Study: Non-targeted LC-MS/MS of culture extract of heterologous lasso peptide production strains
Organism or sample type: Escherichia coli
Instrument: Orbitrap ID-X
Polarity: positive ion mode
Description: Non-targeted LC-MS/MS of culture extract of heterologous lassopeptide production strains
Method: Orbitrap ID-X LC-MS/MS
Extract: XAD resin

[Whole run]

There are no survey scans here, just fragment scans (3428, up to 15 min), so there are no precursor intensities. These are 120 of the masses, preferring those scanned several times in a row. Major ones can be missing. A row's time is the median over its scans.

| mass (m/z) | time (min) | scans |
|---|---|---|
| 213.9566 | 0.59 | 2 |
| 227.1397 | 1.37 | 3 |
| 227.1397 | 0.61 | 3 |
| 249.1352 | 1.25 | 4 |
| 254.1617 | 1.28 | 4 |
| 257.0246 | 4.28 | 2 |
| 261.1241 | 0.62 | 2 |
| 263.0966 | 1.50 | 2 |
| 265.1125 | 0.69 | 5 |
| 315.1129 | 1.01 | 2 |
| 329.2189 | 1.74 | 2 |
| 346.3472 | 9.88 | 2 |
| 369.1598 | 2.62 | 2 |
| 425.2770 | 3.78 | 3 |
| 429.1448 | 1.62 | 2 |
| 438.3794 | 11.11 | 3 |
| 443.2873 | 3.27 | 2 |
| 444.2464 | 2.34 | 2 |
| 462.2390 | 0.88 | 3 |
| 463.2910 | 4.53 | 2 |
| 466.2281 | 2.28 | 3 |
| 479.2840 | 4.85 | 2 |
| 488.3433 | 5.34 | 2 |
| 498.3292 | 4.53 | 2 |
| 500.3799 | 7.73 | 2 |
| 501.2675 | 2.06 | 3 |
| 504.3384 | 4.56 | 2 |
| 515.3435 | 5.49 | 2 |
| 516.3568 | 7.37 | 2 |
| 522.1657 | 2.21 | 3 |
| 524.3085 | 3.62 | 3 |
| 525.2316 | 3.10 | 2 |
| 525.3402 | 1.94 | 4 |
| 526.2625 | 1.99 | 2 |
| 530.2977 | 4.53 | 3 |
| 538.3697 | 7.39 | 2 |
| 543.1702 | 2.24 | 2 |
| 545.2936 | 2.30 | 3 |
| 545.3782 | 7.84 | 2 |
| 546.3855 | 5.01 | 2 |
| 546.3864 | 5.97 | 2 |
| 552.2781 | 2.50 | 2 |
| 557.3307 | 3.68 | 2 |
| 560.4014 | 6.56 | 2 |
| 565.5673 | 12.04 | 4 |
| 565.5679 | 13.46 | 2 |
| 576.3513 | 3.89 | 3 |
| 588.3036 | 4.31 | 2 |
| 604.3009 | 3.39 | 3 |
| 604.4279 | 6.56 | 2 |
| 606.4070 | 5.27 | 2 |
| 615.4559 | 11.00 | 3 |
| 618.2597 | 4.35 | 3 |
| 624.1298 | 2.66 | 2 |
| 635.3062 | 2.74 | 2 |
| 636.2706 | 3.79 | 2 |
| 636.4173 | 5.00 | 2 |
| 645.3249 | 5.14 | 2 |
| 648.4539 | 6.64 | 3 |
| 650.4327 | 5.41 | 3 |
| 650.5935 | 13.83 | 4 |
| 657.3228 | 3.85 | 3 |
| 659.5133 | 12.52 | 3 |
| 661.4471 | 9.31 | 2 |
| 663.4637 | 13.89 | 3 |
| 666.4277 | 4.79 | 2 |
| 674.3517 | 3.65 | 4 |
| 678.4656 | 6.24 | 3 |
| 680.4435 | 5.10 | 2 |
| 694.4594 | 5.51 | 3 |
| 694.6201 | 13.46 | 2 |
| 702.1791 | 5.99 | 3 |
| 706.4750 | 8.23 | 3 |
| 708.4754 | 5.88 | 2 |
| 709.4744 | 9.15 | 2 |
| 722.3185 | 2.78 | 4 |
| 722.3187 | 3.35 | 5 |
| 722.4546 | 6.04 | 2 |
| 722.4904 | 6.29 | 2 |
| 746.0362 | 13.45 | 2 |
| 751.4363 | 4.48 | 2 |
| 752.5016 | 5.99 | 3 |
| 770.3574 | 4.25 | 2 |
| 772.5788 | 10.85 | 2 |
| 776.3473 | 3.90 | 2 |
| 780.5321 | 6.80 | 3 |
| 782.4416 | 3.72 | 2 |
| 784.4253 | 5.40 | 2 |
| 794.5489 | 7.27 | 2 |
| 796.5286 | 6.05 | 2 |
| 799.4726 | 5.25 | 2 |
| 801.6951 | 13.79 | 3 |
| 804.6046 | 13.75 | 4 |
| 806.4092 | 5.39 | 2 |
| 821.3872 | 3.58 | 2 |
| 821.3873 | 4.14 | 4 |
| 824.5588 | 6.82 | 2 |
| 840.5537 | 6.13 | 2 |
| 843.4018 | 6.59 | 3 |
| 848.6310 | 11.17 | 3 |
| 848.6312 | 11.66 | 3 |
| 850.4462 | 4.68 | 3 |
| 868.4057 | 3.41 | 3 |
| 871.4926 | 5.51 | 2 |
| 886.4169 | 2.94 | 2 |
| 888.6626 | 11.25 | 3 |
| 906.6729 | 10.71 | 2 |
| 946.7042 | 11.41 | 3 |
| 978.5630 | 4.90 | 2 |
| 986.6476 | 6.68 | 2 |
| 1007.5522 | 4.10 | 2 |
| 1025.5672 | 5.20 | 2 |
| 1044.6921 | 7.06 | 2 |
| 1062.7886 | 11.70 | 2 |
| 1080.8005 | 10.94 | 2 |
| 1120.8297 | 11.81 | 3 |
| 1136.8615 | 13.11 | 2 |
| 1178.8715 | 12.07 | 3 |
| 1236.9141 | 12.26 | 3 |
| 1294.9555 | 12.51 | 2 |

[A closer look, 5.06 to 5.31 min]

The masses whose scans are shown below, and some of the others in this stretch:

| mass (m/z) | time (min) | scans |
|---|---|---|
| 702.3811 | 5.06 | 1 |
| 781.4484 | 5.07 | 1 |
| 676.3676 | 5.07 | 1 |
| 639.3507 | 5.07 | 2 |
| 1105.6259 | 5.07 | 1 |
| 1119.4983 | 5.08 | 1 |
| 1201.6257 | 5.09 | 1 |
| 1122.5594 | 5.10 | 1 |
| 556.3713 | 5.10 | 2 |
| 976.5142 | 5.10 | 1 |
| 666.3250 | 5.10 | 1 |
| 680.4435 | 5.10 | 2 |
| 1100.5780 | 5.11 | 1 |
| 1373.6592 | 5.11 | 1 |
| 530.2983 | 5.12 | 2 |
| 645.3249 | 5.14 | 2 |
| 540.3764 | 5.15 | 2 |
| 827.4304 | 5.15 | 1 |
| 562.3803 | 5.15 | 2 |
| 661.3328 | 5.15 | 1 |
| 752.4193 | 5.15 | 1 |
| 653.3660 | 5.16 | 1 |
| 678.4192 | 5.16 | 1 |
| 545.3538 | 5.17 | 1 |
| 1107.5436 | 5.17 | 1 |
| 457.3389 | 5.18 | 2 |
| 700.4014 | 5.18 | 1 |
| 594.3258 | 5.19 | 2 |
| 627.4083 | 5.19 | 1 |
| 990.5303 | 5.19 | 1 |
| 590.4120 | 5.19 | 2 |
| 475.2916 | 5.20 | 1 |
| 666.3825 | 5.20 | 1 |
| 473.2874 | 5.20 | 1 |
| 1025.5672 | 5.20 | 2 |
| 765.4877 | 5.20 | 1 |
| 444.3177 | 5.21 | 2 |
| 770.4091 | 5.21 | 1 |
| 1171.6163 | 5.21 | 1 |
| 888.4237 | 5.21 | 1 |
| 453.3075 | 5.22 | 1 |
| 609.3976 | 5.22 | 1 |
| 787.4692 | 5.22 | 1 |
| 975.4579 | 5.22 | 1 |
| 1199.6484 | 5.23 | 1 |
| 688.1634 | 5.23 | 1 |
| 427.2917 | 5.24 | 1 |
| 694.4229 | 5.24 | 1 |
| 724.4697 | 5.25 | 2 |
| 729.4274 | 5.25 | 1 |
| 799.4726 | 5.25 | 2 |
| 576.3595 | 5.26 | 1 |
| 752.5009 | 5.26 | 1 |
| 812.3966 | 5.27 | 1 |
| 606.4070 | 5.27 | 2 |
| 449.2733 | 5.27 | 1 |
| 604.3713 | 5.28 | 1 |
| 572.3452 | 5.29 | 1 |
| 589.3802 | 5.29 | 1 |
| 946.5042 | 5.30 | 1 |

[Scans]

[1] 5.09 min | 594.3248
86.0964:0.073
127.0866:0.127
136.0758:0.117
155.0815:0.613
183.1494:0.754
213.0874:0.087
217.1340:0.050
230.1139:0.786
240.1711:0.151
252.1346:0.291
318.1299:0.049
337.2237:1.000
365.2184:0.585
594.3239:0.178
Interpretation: Tentatively CCC(C)C(NC(=O)C1CCCN1C(=O)CNC(=O)C1CCCN1)C(=O)N1CCCC1C(=O)NC(CC(N)=O)C(=O)O or a related isomer (C27H43N7O8, [M+H]+).
Peak formulas, by exact mass:
86.0964 = C5H12N+
127.0866 = C6H11N2O+
136.0758 = C8H10NO+
155.0815 = C7H11N2O2+
183.1494 = C10H19N2O+
213.0874 = C9H13N2O4+
217.1340 = C13H17N2O+
230.1139 = C9H16N3O4+
240.1711 = C12H22N3O2+
252.1346 = C12H18N3O3+
337.2237 = C17H29N4O3+
594.3239 = C27H44N7O8+ precursor
Structure candidates for C27H43N7O8 [M+H]+, most likely first:
0.40 CCC(C)C(NC(=O)C1CCCN1C(=O)CNC(=O)C1CCCN1)C(=O)N1CCCC1C(=O)NC(CC(N)=O)C(=O)O
0.04 CC(C)CC(NC(=O)C1CCCN1C(=O)CNC(=O)C1CCCN1)C(=O)N1CCCC1C(=O)NC(CC(N)=O)C(=O)O (in silico)
0.56 not listed

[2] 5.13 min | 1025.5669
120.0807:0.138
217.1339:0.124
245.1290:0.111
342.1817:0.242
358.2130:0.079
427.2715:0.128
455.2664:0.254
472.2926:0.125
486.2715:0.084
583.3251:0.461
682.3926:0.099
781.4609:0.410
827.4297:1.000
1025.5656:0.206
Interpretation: Tentative composition C50H77N10O13+.
Peak formulas, by exact mass:
120.0807 = C8H10N+
217.1339 = C13H17N2O+
245.1290 = C14H17N2O2+
342.1817 = C19H24N3O3+
358.2130 = C20H28N3O3+
427.2715 = C24H35N4O3+
1025.5656 = C50H77N10O13+ precursor

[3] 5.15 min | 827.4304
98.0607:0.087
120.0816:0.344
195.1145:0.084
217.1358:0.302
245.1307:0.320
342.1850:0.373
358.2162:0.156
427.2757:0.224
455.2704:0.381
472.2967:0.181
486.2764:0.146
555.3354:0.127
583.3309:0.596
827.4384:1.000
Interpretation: Fragments with one fitting formula: 98.0607 C5H8NO+.

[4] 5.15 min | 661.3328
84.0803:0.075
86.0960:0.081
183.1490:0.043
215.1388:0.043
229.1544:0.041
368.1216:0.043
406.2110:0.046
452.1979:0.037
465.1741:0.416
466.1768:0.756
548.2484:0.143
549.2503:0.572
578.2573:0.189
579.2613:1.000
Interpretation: Composition C33H46N6NaO7+; not identified further. This ion alone may not settle the call.

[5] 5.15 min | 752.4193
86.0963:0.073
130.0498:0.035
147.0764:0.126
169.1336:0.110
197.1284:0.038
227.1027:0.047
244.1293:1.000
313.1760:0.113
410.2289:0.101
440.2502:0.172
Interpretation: Fragments with one fitting formula: 169.1336 C9H17N2O+, 147.0764 C5H11N2O3+, 86.0963 C5H12N+. Tentative formulas, best first: C34H62N3O15+ 0.09.

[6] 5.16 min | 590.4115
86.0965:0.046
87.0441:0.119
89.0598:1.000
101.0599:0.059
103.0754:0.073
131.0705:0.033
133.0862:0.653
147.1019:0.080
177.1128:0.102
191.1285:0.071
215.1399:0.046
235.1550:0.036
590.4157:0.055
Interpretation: Ion C27H60NO12+, likely [M+NH4]+ of C27H56O12; structure open. Likely class: Organooxygen compounds.
Peak formulas, by exact mass:
87.0441 = C4H7O2+
89.0598 = C4H9O2+
101.0599 = C5H9O2+
103.0754 = C5H11O2+
147.1019 = C7H15O3+
177.1128 = C8H17O4+
191.1285 = C9H19O4+
590.4157 = C27H60NO12+ precursor

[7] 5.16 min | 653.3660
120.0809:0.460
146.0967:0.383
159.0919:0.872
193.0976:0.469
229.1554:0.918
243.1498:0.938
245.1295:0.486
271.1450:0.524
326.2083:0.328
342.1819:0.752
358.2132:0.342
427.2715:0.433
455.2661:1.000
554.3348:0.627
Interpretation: Fragments with one fitting formula: 159.0919 C10H11N2+, 146.0967 C10H12N+, 120.0809 C8H10N+. Possible markers: 159.0919 (tryptophan immonium), 120.0809 (phenylalanine immonium). Tentative formulas, best first: C33H53N2O11+ 0.22.

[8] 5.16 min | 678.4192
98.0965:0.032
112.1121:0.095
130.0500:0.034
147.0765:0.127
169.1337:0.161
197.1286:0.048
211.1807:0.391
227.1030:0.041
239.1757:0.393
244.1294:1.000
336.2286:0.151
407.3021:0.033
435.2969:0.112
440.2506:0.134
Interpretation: Tentative composition C33H56N7O8+.
Peak formulas, by exact mass:
112.1121 = C7H14N+
147.0765 = C5H11N2O3+
169.1337 = C9H17N2O+
197.1286 = C10H17N2O2+
211.1807 = C12H23N2O+
227.1030 = C10H15N2O4+
239.1757 = C13H23N2O2+
244.1294 = C10H18N3O4+
336.2286 = C18H30N3O3+
440.2506 = C20H34N5O6+

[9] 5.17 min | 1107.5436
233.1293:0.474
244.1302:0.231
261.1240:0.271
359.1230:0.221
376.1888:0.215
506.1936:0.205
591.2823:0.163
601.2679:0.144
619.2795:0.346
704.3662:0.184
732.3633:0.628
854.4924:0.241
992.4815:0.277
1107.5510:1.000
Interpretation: No annotation.

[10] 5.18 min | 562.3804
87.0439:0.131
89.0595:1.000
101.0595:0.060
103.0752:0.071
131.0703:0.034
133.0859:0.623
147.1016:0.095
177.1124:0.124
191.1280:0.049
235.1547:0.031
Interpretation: Ion C25H56NO12+, likely [M+NH4]+ of C25H52O12; structure open.
Peak formulas, by exact mass:
87.0439 = C4H7O2+
89.0595 = C4H9O2+
101.0595 = C5H9O2+
103.0752 = C5H11O2+
147.1016 = C7H15O3+
177.1124 = C8H17O4+
191.1280 = C9H19O4+
Structure candidates for C25H52O12 [M+NH4]+, most likely first:
0.06 CC(C)OCCOCCOCCOCCOCCOCCOCCOCCOCCOCCOCCO
0.05 CCOCCOCCOCCOCCOCCOCCOCCOCCOCCOCCOCCOC
0.04 CC(COCCOCCOCCOCCOCCO)OCC(C)OCC(C)OCCOCCOCCO (in silico)
0.85 not listed

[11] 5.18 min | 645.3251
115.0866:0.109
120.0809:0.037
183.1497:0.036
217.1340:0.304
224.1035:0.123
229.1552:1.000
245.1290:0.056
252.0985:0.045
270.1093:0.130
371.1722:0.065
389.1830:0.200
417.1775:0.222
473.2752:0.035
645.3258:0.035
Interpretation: Fragments with one fitting formula: 115.0866 C5H11N2O+. Tentative formulas, best first: C31H45N6O9+ 0.10.

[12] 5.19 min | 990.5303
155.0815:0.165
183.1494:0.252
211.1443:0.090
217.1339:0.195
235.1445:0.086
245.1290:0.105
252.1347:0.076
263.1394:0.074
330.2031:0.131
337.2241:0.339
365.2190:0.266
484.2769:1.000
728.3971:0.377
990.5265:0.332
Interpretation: Ion C50H72N9O12+, likely [M+H]+ of C50H71N9O12; structure open.
Peak formulas, by exact mass:
155.0815 = C7H11N2O2+
183.1494 = C10H19N2O+
211.1443 = C11H19N2O2+
217.1339 = C13H17N2O+
235.1445 = C13H19N2O2+
245.1290 = C14H17N2O2+
252.1347 = C12H18N3O3+
263.1394 = C14H19N2O3+
337.2241 = C17H29N4O3+
990.5265 = C50H72N9O12+ precursor

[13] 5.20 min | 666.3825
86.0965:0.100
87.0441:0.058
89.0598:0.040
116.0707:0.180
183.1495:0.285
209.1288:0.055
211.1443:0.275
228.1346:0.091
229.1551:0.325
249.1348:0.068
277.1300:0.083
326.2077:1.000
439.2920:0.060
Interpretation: Ion C31H52N7O9+, likely [M+H]+ of C31H51N7O9; structure open.
Peak formulas, by exact mass:
86.0965 = C5H12N+
87.0441 = C4H7O2+
116.0707 = C5H10NO2+
183.1495 = C10H19N2O+
209.1288 = C11H17N2O2+
211.1443 = C11H19N2O2+
228.1346 = C10H18N3O3+
229.1551 = C11H21N2O3+
249.1348 = C12H17N4O2+
277.1300 = C13H17N4O3+

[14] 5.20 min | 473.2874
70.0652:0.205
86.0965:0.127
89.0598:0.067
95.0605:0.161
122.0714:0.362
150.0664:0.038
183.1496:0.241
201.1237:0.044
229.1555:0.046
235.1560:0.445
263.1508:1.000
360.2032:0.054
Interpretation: Fragments with one fitting formula: 122.0714 C6H8N3+, 95.0605 C5H7N2+, 89.0598 C4H9O2+, 86.0965 C5H12N+, 70.0652 C4H8N+. Possible markers: 70.0652 (proline immonium).

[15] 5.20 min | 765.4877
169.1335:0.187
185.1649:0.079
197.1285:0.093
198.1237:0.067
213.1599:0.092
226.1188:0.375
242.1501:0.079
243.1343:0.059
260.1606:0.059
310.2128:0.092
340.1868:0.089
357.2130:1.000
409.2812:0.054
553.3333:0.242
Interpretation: Ion C37H65N8O9+, likely [M+H]+ of C37H64N8O9; structure open.
Peak formulas, by exact mass:
169.1335 = C9H17N2O+
185.1649 = C10H21N2O+
197.1285 = C10H17N2O2+
198.1237 = C9H16N3O2+
213.1599 = C11H21N2O2+
226.1188 = C10H16N3O3+
242.1501 = C11H20N3O3+
243.1343 = C11H19N2O4+
260.1606 = C11H22N3O4+
310.2128 = C16H28N3O3+
340.1868 = C16H26N3O5+
553.3333 = C26H45N6O7+

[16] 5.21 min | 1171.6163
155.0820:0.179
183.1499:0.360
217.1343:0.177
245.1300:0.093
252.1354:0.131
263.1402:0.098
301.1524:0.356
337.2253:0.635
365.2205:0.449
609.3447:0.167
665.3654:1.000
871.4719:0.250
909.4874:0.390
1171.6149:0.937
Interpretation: Fragments with one fitting formula: 155.0820 C7H11N2O2+.

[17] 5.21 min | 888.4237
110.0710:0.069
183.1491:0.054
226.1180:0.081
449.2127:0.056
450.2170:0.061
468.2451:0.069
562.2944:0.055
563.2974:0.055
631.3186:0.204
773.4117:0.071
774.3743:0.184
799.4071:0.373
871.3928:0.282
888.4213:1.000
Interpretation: Fragments with one fitting formula: 110.0710 C5H8N3+. Possible markers: 110.0710 (histidine immonium).

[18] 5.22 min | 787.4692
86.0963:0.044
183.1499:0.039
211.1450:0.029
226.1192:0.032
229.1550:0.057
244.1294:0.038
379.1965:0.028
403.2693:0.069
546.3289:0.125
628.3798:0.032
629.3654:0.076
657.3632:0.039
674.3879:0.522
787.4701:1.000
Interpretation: Comes out with scan 15, and the two masses fit one molecule, C37H64N8O9, as [M+H]+ there and [M+Na]+ here. So this ion is probably C37H64N8NaO9+.
Peak formulas, by exact mass:
86.0963 = C5H12N+
183.1499 = C10H19N2O+
226.1192 = C10H16N3O3+
229.1550 = C11H21N2O3+
244.1294 = C10H18N3O4+
787.4701 = C37H64N8NaO9+ precursor

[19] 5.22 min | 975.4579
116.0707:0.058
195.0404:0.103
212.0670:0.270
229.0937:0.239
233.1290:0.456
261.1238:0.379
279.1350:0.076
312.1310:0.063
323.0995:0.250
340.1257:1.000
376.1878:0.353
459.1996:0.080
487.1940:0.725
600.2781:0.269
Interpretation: Tentative composition C47H63N10O13+.
Peak formulas, by exact mass:
116.0707 = C5H10NO2+
195.0404 = C8H7N2O4+
212.0670 = C8H10N3O4+
233.1290 = C13H17N2O2+
261.1238 = C14H17N2O3+

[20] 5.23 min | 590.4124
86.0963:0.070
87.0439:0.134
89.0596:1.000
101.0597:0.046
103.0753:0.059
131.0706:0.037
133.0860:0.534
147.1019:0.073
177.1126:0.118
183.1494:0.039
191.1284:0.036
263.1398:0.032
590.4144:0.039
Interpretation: Ion C27H60NO12+, likely [M+NH4]+ of C27H56O12; structure open. Likely class: Organooxygen compounds.
Peak formulas, by exact mass:
87.0439 = C4H7O2+
89.0596 = C4H9O2+
101.0597 = C5H9O2+
103.0753 = C5H11O2+
147.1019 = C7H15O3+
177.1126 = C8H17O4+
590.4144 = C27H60NO12+ precursor

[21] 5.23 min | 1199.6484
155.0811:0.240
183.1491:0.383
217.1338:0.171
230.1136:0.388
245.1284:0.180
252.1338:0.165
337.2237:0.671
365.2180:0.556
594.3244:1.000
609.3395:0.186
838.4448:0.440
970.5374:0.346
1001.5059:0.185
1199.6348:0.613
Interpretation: Unassigned.

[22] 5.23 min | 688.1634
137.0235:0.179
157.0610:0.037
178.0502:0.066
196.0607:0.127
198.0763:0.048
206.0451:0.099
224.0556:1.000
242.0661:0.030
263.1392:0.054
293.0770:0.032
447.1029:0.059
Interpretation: Likely apo-Enterobactin, O=C(NC(COC(=O)C(COC(=O)C(CO)NC(=O)c1cccc(O)c1O)NC(=O)c1cccc(O)c1O)C(=O)O)c1cccc(O)c1O (C30H29N3O16, [M+H]+).
Peak formulas, by exact mass:
137.0235 = C7H5O3+
178.0502 = C9H8NO3+
196.0607 = C9H10NO4+
198.0763 = C9H12NO4+
206.0451 = C10H8NO4+
224.0556 = C10H10NO5+
263.1392 = C14H19N2O3+
447.1029 = C20H19N2O10+
Structure candidates for C30H29N3O16 [M+H]+, most likely first:
0.71 apo-Enterobactin, O=C(NC(COC(=O)C(COC(=O)C(CO)NC(=O)c1cccc(O)c1O)NC(=O)c1cccc(O)c1O)C(=O)O)c1cccc(O)c1O
0.06 O=C(NC(CO)C(=O)N(C(=O)c1cccc(O)c1O)C(CO)C(=O)N(C(=O)c1cccc(O)c1O)C(CO)C(=O)O)c1cccc(O)c1O
0.05 O=C(NC(CO)C(=O)OCC(NC(=O)c1cccc(O)c1O)C(=O)OC(=O)C(CO)NC(=O)c1cccc(O)c1O)c1cccc(O)c1O
0.18 not listed

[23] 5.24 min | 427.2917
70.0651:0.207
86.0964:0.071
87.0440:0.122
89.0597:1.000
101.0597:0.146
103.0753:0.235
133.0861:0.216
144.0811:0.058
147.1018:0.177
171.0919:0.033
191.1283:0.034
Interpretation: Fragments with one fitting formula: 147.1018 C7H15O3+, 144.0811 C10H10N+, 103.0753 C5H11O2+, 101.0597 C5H9O2+, 89.0597 C4H9O2+, 87.0440 C4H7O2+, 86.0964 C5H12N+, 70.0651 C4H8N+. Possible markers: 89.0597 (polyethylene glycol unit), 70.0651 (proline immonium). Tentative formulas, best first: C21H39N4O5+ 0.21.

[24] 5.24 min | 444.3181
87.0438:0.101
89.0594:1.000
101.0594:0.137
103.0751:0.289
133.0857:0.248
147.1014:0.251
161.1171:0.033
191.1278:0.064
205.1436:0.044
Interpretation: Ion C20H46NO9+, likely [M+NH4]+ of C20H42O9; structure open.
Peak formulas, by exact mass:
87.0438 = C4H7O2+
89.0594 = C4H9O2+
101.0594 = C5H9O2+
103.0751 = C5H11O2+
147.1014 = C7H15O3+
191.1278 = C9H19O4+
205.1436 = C10H21O4+

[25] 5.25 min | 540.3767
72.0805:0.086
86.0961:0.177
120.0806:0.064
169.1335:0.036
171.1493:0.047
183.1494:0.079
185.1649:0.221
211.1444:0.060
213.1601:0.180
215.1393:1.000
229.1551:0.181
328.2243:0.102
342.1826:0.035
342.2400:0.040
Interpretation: Ion C27H50N5O6+, likely [M+H]+ of C27H49N5O6; structure open.
Peak formulas, by exact mass:
72.0805 = C4H10N+
86.0961 = C5H12N+
120.0806 = C8H10N+
171.1493 = C9H19N2O+
183.1494 = C10H19N2O+
185.1649 = C10H21N2O+
211.1444 = C11H19N2O2+
213.1601 = C11H21N2O2+
215.1393 = C10H19N2O3+
229.1551 = C11H21N2O3+
328.2243 = C16H30N3O4+

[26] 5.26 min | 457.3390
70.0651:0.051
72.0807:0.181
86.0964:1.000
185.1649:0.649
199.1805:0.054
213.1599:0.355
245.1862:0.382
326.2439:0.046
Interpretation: Ion C23H45N4O5+, likely [M+H]+ of C23H44N4O5; structure open.
Peak formulas, by exact mass:
70.0651 = C4H8N+
72.0807 = C4H10N+
86.0964 = C5H12N+
185.1649 = C10H21N2O+
199.1805 = C11H23N2O+
213.1599 = C11H21N2O2+
245.1862 = C12H25N2O3+
326.2439 = C17H32N3O3+

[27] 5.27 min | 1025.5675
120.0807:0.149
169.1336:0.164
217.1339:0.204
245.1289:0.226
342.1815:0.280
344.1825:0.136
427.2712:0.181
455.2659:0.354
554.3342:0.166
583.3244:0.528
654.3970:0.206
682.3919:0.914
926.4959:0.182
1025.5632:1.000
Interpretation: Tentative composition C50H77N10O13+.
Peak formulas, by exact mass:
120.0807 = C8H10N+
169.1336 = C9H17N2O+
217.1339 = C13H17N2O+
245.1289 = C14H17N2O2+
342.1815 = C19H24N3O3+
427.2712 = C24H35N4O3+
926.4959 = C45H68N9O12+
1025.5632 = C50H77N10O13+ precursor

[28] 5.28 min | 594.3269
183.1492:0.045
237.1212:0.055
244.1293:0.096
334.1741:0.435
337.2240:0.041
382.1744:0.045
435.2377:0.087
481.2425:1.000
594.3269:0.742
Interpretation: Tentatively CC(C)CC(NC(=O)C(Cc1ccccc1)NC(=O)C1CCCN1C(=O)C1CCCN1C(=O)C(N)C(C)C)C(=O)O or a related isomer (C30H45N5O6, [M+Na]+). Likely class: Polypeptides.
Peak formulas, by exact mass:
183.1492 = C10H19N2O+
237.1212 = C10H18N2NaO3+
244.1293 = C10H18N3O4+
334.1741 = C15H25N3NaO4+
382.1744 = C19H25N3NaO4+
481.2425 = C24H34N4NaO5+
594.3269 = C30H45N5NaO6+ precursor
Structure candidates for C30H45N5O6 [M+Na]+, most likely first:
0.37 CC(C)CC(NC(=O)C(Cc1ccccc1)NC(=O)C1CCCN1C(=O)C1CCCN1C(=O)C(N)C(C)C)C(=O)O
0.07 CCC(C)C(NC(=O)C(Cc1ccccc1)NC(=O)C1CCCN1C(=O)C1CCCN1C(=O)C(N)C(C)C)C(=O)O (in silico)
0.56 not listed

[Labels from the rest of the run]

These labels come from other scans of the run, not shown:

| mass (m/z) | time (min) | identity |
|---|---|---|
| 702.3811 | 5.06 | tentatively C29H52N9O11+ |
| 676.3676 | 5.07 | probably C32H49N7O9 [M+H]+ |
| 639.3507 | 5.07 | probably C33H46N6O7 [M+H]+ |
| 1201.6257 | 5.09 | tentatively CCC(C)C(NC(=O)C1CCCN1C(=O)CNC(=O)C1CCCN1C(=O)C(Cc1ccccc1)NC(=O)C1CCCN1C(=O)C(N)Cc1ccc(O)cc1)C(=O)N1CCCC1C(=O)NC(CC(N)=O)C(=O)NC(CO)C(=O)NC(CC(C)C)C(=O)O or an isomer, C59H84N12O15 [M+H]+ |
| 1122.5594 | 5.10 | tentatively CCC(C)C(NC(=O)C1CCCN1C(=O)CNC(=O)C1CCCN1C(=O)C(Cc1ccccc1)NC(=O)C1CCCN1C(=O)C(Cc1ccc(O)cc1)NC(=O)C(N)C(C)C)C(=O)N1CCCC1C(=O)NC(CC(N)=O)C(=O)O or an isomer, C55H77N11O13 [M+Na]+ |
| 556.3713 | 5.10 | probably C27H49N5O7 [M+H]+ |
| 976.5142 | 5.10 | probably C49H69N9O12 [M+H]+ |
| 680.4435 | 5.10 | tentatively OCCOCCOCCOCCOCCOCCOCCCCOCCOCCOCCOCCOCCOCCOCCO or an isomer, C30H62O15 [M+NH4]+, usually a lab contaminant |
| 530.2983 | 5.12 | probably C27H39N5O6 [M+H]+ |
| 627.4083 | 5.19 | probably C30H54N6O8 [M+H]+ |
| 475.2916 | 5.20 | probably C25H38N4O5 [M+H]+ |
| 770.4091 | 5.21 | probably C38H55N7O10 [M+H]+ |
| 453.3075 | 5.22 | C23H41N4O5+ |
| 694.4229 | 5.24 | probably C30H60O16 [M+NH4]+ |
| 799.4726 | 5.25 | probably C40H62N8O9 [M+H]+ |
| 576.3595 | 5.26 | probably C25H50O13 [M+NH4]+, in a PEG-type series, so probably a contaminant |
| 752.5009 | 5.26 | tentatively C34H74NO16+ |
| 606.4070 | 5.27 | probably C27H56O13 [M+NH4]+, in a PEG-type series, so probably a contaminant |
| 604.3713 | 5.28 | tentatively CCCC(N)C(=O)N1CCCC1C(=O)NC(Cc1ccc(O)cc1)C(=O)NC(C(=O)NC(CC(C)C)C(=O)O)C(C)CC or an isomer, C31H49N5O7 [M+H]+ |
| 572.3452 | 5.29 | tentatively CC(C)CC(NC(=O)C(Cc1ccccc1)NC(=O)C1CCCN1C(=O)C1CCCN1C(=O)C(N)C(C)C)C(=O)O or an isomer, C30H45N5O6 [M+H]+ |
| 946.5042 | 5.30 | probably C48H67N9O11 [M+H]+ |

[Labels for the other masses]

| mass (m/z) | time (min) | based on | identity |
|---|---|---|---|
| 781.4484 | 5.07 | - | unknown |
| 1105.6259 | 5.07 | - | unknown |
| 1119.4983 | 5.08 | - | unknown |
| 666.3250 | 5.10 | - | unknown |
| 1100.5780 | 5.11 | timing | probably [M+H]+ of the molecule that gives 1122.5594 (C55H77N11O13) |
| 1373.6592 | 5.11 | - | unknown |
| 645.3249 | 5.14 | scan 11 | unknown |
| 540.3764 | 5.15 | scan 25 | probably C27H49N5O6 [M+H]+ |
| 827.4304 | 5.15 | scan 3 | unknown |
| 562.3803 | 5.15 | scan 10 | probably C25H52O12 [M+NH4]+, in a PEG-type series, so probably a contaminant |
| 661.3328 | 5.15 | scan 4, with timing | probably [M+Na]+ of the molecule that gives 639.3507 (C33H46N6O7) |
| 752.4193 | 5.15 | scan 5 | unknown |
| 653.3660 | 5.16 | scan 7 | unknown |
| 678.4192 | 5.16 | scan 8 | tentatively C33H56N7O8+ |
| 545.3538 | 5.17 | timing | probably [M+H]+ of the molecule that gives 562.3803 (C25H52O12), in a PEG-type series, so probably a contaminant |
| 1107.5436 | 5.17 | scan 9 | unknown |
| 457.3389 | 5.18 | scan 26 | probably C23H44N4O5 [M+H]+ |
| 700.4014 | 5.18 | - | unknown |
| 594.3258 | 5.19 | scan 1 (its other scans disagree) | tentatively CCC(C)C(NC(=O)C1CCCN1C(=O)CNC(=O)C1CCCN1)C(=O)N1CCCC1C(=O)NC(CC(N)=O)C(=O)O or an isomer, C27H43N7O8 [M+H]+ |
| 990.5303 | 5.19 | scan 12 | probably C50H71N9O12 [M+H]+ |
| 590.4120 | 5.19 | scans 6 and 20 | probably C27H56O12 [M+NH4]+, in a PEG-type series, so probably a contaminant |
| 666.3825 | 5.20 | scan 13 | probably C31H51N7O9 [M+H]+ |
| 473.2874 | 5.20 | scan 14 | unknown |
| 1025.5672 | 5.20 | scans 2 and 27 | tentatively C50H77N10O13+ |
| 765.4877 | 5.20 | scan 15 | probably C37H64N8O9 [M+H]+ |
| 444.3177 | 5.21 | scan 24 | probably C20H42O9 [M+NH4]+, in a PEG-type series, so probably a contaminant |
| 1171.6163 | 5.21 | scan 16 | unknown |
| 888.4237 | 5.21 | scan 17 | unknown |
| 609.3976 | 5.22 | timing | probably [M+H-H2O]+ of the molecule that gives 627.4083 (C30H54N6O8) |
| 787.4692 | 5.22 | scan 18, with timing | probably [M+Na]+ of the molecule that gives 765.4877 (C37H64N8O9) |
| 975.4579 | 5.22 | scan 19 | tentatively C47H63N10O13+ |
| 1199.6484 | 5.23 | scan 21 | unknown |
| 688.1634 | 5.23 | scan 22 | likely apo-Enterobactin, C30H29N3O16 [M+H]+ |
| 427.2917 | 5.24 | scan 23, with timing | probably [M+H]+ of the molecule that gives 444.3177 (C20H42O9), in a PEG-type series, so probably a contaminant |
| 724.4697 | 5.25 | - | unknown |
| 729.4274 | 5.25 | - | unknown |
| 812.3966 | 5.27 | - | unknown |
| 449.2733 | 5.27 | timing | probably [M+Na]+ of the molecule that gives 444.3177 (C20H42O9), in a PEG-type series, so probably a contaminant |
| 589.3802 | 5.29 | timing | probably [M+H]+ of the molecule that gives 606.4070 (C27H56O13), in a PEG-type series, so probably a contaminant |

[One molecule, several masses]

- At 5.07 min, 2 masses probably come from one molecule, C33H46N6O7: 639.3507 [M+H]+ and 661.3328 [M+Na]+.
- At 5.10 min, 2 masses probably come from one molecule, tentatively CCC(C)C(NC(=O)C1CCCN1C(=O)CNC(=O)C1CCCN1C(=O)C(Cc1ccccc1)NC(=O)C1CCCN1C(=O)C(Cc1ccc(O)cc1)NC(=O)C(N)C(C)C)C(=O)N1CCCC1C(=O)NC(CC(N)=O)C(=O)O or an isomer (C55H77N11O13): 1122.5594 [M+Na]+ and 1100.5780 [M+H]+.
- At 5.15 min, 2 masses probably come from one molecule, C25H52O12, in a PEG-type series, so probably a contaminant: 562.3803 [M+NH4]+ and 545.3538 [M+H]+.
- At 5.19 min, 2 masses probably come from one molecule, C30H54N6O8: 627.4083 [M+H]+ and 609.3976 [M+H-H2O]+.
- At 5.20 min, 2 masses probably come from one molecule, C37H64N8O9: 765.4877 [M+H]+ and 787.4692 [M+Na]+.
- At 5.21 min, 3 masses probably come from one molecule, C20H42O9, in a PEG-type series, so probably a contaminant: 444.3177 [M+NH4]+, 427.2917 [M+H]+ and 449.2733 [M+Na]+.
- At 5.27 min, 2 masses probably come from one molecule, C27H56O13, in a PEG-type series, so probably a contaminant: 606.4070 [M+NH4]+ and 589.3802 [M+H]+.